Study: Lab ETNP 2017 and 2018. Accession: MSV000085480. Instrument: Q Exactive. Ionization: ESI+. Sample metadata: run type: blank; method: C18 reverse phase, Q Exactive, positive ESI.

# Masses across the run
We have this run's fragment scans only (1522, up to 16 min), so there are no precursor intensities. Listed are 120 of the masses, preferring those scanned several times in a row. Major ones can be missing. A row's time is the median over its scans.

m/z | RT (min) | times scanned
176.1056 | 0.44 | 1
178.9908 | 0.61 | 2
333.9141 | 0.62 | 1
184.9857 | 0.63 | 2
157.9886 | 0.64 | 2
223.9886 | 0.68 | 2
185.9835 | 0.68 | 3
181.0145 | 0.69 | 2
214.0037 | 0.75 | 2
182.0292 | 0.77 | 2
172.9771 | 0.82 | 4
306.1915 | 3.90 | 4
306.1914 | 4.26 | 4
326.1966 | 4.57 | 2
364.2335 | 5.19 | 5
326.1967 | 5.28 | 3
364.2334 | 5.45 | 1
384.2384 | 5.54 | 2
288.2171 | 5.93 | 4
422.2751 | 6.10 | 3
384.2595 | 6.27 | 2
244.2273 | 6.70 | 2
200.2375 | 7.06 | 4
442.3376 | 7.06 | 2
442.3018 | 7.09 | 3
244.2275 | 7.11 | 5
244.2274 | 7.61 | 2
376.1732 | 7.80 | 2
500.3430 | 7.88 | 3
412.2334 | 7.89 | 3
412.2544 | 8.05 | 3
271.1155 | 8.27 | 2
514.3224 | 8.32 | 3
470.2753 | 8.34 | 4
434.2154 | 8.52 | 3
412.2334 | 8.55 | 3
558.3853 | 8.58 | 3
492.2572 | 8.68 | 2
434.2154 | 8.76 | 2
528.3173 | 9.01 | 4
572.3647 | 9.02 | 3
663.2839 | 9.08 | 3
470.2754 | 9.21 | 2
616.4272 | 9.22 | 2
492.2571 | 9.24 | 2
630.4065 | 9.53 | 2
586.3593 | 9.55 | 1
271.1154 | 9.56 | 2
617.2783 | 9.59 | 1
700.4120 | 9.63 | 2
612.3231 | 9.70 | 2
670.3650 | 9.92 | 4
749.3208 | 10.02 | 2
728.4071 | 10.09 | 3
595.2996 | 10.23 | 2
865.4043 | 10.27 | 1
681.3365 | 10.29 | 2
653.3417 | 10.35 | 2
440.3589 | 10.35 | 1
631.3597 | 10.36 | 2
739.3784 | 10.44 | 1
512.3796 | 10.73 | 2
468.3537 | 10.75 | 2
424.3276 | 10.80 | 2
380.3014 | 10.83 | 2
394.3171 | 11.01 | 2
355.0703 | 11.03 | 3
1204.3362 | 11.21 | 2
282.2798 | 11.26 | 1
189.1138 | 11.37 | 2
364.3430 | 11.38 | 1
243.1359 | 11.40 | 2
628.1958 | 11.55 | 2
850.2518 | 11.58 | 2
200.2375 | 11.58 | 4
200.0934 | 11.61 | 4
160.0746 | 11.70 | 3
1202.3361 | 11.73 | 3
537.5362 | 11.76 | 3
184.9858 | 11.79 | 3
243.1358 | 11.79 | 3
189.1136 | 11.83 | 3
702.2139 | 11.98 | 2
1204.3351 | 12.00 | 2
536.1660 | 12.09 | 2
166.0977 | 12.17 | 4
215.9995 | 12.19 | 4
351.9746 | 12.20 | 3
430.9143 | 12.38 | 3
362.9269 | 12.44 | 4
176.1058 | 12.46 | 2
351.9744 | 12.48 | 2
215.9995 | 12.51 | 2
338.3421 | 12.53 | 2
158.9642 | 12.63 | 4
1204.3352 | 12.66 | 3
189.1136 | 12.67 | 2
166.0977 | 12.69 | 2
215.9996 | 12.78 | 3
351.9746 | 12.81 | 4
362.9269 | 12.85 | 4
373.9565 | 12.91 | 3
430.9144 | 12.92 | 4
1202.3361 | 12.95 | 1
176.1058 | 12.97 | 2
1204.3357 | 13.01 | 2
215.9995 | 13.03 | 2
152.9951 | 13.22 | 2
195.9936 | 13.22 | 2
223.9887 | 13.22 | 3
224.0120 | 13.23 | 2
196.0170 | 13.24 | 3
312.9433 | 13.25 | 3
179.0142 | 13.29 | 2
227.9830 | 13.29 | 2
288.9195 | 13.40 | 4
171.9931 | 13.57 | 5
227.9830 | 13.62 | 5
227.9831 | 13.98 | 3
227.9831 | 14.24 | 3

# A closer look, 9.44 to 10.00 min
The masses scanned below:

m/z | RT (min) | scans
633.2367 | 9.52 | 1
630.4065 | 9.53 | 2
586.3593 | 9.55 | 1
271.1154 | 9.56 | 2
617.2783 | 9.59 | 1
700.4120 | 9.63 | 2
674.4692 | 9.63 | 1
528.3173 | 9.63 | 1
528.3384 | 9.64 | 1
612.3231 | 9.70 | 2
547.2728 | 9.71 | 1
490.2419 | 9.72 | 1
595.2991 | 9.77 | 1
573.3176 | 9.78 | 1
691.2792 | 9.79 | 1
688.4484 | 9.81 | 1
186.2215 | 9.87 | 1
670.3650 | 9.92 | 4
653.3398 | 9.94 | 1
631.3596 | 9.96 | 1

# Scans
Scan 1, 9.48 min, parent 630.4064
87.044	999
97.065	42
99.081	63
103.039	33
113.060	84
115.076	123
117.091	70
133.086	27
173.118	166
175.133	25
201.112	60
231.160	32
C29H60NO13+; most likely C29H56O13 as [M+NH4]+. No structure assigned.
Peaks: 201.112: C10H17O4+; 173.118: C9H17O3+; 117.091: C6H13O2+; 115.076: C6H11O2+; 113.060: C6H9O2+; 99.081: C6H11O+; 97.065: C6H9O+; 87.044: C4H7O2+

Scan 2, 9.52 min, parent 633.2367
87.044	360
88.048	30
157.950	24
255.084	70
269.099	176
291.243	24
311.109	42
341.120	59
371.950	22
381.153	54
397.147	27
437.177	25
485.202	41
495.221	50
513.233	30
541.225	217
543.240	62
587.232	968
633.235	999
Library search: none. Tentative formulas, best first: C32H41O11S+ 0.74. The first would be C32H40O11S as [M+H]+. Assuming C32H41O11S+: fragments: 587.232 C31H39O9S+, 543.240 C30H39O7S+, 541.225 C30H37O7S+, 341.120 C20H21O3S+, 311.109 C22H15O2+, 269.099 C17H17OS+, 255.084 C16H15OS+, 87.044 C4H7O2+. Neutral losses: CH2O2 to 587.232.

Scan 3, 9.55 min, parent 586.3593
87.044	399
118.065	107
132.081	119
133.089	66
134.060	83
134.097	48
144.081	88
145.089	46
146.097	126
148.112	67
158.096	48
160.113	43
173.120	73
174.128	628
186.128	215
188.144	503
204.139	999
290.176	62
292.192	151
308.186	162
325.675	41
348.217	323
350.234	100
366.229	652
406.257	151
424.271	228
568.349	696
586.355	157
Tentative composition C30H52NO10+.
Peaks: 586.355: C30H52NO10+ precursor; 568.349: C30H50NO9+; 424.271: C23H38NO6+; 366.229: C20H32NO5+; 350.234: C20H32NO4+; 348.217: C20H30NO4+; 308.186: C17H26NO4+; 292.192: C17H26NO3+; 290.176: C17H24NO3+; 204.139: C13H18NO+; 188.144: C13H18N+; 186.128: C13H16N+; 174.128: C12H16N+; 160.113: C11H14N+; 158.096: C11H12N+; 148.112: C10H14N+; 146.097: C10H12N+; 144.081: C10H10N+; 134.097: C9H12N+; 134.060: C8H8NO+; 132.081: C9H10N+; 118.065: C8H8N+; 87.044: C4H7O2+

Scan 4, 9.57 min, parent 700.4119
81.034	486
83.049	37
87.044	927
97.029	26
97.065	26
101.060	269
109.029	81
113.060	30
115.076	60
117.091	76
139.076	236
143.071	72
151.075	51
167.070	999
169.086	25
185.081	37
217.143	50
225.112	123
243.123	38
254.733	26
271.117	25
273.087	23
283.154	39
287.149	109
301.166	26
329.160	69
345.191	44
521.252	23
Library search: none. Tentative formulas, best first: C32H62NO15+ 0.51. The first would be C32H58O15 as [M+NH4]+. Assuming C32H62NO15+: fragments: 345.191 C17H29O7+, 329.160 C16H25O7+, 287.149 C14H23O6+, 225.112 C12H17O4+, 217.143 C11H21O4+, 167.070 C9H11O3+, 151.075 C9H11O2+, 143.071 C7H11O3+, 139.076 C8H11O2+, 117.091 C6H13O2+, 115.076 C6H11O2+, 109.029 C6H5O2+, 101.060 C5H9O2+, 87.044 C4H7O2+, 81.034 C5H5O+.

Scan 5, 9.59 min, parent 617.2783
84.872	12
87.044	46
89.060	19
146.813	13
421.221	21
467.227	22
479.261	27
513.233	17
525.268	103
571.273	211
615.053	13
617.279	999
C27H46NaO14+; most likely C27H46O14 as [M+Na]+. No structure assigned. This ion alone may not settle the call.
Peaks: 617.279: C27H46NaO14+ precursor; 571.273: C26H44NaO12+; 479.261: C24H40NaO8+; 421.221: C21H34NaO7+; 89.060: C4H9O2+; 87.044: C4H7O2+

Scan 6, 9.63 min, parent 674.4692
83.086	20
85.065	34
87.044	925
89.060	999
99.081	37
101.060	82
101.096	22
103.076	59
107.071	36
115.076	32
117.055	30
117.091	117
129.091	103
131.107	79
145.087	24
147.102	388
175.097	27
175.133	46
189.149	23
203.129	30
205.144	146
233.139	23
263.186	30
Tentative composition C32H68NO13+.
Peaks: 205.144: C10H21O4+; 175.133: C9H19O3+; 147.102: C7H15O3+; 131.107: C7H15O2+; 129.091: C7H13O2+; 117.091: C6H13O2+; 103.076: C5H11O2+; 101.060: C5H9O2+; 89.060: C4H9O2+; 87.044: C4H7O2+

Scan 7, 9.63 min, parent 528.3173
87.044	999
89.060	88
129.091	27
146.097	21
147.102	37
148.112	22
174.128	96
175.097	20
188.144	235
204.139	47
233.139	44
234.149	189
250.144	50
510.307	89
Tentative composition C27H46NO9+.
Peaks: 510.307: C27H44NO8+; 250.144: C14H20NO3+; 234.149: C14H20NO2+; 233.139: C11H21O5+; 204.139: C13H18NO+; 188.144: C13H18N+; 174.128: C12H16N+; 89.060: C4H9O2+; 87.044: C4H7O2+

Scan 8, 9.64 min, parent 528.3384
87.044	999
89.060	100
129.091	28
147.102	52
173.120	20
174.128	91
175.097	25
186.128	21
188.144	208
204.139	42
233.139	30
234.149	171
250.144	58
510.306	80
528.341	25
Composition C24H50NO11+; not identified further. Class: Carboxylic acids and derivatives.
Peaks: 528.341: C24H50NO11+ precursor; 250.144: C14H20NO3+; 234.149: C14H20NO2+; 204.139: C13H18NO+; 188.144: C13H18N+; 174.128: C12H16N+; 147.102: C7H15O3+; 89.060: C4H9O2+; 87.044: C4H7O2+

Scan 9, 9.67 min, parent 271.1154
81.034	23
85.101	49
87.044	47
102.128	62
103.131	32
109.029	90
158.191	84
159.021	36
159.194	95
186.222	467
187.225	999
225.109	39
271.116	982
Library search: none. Formula: undetermined.

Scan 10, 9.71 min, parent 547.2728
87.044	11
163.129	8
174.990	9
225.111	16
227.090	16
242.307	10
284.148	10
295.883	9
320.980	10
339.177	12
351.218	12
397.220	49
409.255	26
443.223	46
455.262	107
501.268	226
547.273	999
Tentative composition C24H44NaO12+.
Peaks: 547.273: C24H44NaO12+ precursor; 501.268: C23H42NaO10+; 455.262: C22H40NaO8+; 409.255: C21H38NaO6+; 339.177: C16H28NaO6+; 227.090: C9H16NaO5+; 225.111: C10H18NaO4+; 87.044: C4H7O2+

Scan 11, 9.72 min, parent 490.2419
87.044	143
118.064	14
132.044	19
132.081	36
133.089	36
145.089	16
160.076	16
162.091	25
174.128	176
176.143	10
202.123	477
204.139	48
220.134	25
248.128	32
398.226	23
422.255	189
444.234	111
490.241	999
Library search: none. Tentative formulas, best first: C24H37NNaO8+ 0.47. Neutral losses: CH2O2 to 444.234.

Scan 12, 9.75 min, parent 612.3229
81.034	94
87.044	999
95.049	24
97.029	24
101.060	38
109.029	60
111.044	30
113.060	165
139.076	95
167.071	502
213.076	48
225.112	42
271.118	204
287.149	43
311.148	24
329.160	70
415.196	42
C27H50NO14+; most likely C27H46O14 as [M+NH4]+. No structure assigned.
Peaks: 329.160: C16H25O7+; 287.149: C14H23O6+; 271.118: C13H19O6+; 225.112: C12H17O4+; 213.076: C10H13O5+; 167.071: C9H11O3+; 139.076: C8H11O2+; 113.060: C6H9O2+; 109.029: C6H5O2+; 87.044: C4H7O2+; 81.034: C5H5O+

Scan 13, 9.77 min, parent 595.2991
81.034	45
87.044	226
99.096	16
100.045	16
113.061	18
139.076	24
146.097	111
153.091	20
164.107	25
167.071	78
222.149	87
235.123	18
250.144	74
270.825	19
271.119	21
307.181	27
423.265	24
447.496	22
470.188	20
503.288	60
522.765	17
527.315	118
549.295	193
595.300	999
C31H44N2NaO8+; most likely C31H44N2O8 as [M+Na]+. No structure assigned. Class: Benzene and substituted derivatives. This ion alone may not settle the call.
Peaks: 595.300: C31H44N2NaO8+ precursor; 549.295: C30H42N2NaO6+; 527.315: C30H43N2O6+; 307.181: C20H23N2O+; 271.119: C13H19O6+; 250.144: C14H20NO3+; 235.123: C16H15N2+; 222.149: C13H20NO2+; 167.071: C9H11O3+; 164.107: C10H14NO+; 153.091: C9H13O2+; 146.097: C10H12N+; 139.076: C8H11O2+; 87.044: C4H7O2+; 81.034: C5H5O+

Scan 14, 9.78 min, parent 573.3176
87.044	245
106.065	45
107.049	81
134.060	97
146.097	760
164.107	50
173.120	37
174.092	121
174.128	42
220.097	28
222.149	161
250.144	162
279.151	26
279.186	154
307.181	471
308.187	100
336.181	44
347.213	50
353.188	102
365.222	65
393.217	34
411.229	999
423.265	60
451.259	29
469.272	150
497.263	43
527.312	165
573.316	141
Comes out with scan 13, and together they fit one molecule, C31H44N2O8, as [M+Na]+ there and [M+H]+ here. The ion is then C31H45N2O8+.
Peaks: 573.316: C31H45N2O8+ precursor; 527.312: C30H43N2O6+; 497.263: C28H37N2O6+; 469.272: C27H37N2O5+; 423.265: C26H35N2O3+; 411.229: C24H31N2O4+; 365.222: C23H29N2O2+; 353.188: C21H25N2O3+; 347.213: C23H27N2O+; 336.181: C18H26NO5+; 307.181: C20H23N2O+; 279.186: C19H23N2+; 250.144: C14H20NO3+; 222.149: C13H20NO2+; 174.128: C12H16N+; 174.092: C11H12NO+; 164.107: C10H14NO+; 146.097: C10H12N+; 134.060: C8H8NO+; 107.049: C7H7O+; 106.065: C7H8N+; 87.044: C4H7O2+

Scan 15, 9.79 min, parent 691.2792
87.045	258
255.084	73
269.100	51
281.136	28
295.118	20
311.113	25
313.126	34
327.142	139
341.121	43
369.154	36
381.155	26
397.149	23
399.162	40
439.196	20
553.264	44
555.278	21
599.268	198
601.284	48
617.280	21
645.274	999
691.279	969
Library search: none. Tentative formulas, best first: C35H47O12S+ 0.64. The first would be C35H46O12S as [M+H]+. Assuming C35H47O12S+: assigned ions: 645.274 C34H45O10S+, 601.284 C33H45O8S+, 599.268 C33H43O8S+, 341.121 C20H21O3S+, 327.142 C20H23O2S+, 269.100 C17H17OS+, 255.084 C16H15OS+. Neutral losses: CH2O2 to 645.274.

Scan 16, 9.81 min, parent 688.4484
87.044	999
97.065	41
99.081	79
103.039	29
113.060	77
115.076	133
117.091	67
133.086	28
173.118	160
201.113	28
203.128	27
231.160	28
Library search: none. Tentative formulas, best first: C32H66NO14+ 0.30.

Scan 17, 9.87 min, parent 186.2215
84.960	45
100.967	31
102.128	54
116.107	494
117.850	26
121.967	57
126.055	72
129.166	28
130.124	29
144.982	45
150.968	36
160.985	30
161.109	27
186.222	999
Tentative composition C12H28N+.

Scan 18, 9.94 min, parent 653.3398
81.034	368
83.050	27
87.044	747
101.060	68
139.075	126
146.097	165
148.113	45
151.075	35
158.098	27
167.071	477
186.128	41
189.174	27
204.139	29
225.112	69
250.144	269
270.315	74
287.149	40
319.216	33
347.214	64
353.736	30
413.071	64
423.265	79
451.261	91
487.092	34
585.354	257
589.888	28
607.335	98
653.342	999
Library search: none. Formula: undetermined. Neutral losses: CH2O2 to 607.335.

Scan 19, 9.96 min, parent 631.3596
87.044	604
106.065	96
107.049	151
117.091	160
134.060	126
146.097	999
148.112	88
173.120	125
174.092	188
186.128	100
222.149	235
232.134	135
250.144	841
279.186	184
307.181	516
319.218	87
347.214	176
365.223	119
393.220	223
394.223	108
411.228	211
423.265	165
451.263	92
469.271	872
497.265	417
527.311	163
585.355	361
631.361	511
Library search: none. Tentative formulas, best first: C34H51N2O9+ 0.56. Assuming C34H51N2O9+: fragment formulas: 585.355 C33H49N2O7+, 527.311 C30H43N2O6+, 497.265 C28H37N2O6+, 469.271 C27H37N2O5+, 451.263 C32H35O2+, 423.265 C26H35N2O3+, 411.228 C24H31N2O4+, 393.220 C24H29N2O3+, 365.223 C23H29N2O2+, 347.214 C23H27N2O+, 319.218 C22H27N2+, 307.181 C20H23N2O+, 279.186 C19H23N2+, 250.144 C14H20NO3+, 232.134 C14H18NO2+, 222.149 C13H20NO2+, 186.128 C13H16N+, 174.092 C11H12NO+, 148.112 C10H14N+, 146.097 C10H12N+, 134.060 C8H8NO+, 117.091 C6H13O2+, 107.049 C7H7O+, 106.065 C7H8N+, 87.044 C4H7O2+. Neutral losses: CH2O2 to 585.355.

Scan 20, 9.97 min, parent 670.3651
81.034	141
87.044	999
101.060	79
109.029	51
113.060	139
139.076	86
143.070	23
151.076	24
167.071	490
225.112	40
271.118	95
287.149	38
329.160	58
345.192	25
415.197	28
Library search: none. Tentative formulas, best first: C30H56NO15+ 0.81. The first would be C30H52O15 as [M+NH4]+. Assuming C30H56NO15+: fragments: 329.160 C16H25O7+, 271.118 C13H19O6+, 225.112 C12H17O4+, 167.071 C9H11O3+, 139.076 C8H11O2+, 113.060 C6H9O2+, 109.029 C6H5O2+, 101.060 C5H9O2+, 87.044 C4H7O2+, 81.034 C5H5O+.

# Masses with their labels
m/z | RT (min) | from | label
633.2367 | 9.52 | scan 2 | unassigned
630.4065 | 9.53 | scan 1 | probably C29H56O13 [M+NH4]+
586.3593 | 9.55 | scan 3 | tentatively C30H52NO10+
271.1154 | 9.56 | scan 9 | unassigned
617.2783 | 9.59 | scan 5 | probably C27H46O14 [M+Na]+
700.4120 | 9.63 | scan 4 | unassigned
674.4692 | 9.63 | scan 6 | tentatively C32H68NO13+
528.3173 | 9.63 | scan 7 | tentatively C27H46NO9+
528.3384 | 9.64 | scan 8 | C24H50NO11+
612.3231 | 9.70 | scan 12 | probably C27H46O14 [M+NH4]+
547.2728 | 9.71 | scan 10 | tentatively C24H44NaO12+
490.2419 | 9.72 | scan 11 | unassigned
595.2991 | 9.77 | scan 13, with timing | probably [M+Na]+ of the molecule that gives 573.3176 (C31H44N2O8)
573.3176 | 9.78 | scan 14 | probably C31H44N2O8 [M+H]+
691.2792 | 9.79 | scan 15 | unassigned
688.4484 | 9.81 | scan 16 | unassigned
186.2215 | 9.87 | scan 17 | tentatively C12H28N+
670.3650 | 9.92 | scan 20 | unassigned
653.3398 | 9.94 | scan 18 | unassigned
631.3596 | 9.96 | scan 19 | unassigned

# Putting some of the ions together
- At 9.78 min, 2 masses probably come from one molecule, C31H44N2O8: 573.3176 [M+H]+ and 595.2991 [M+Na]+.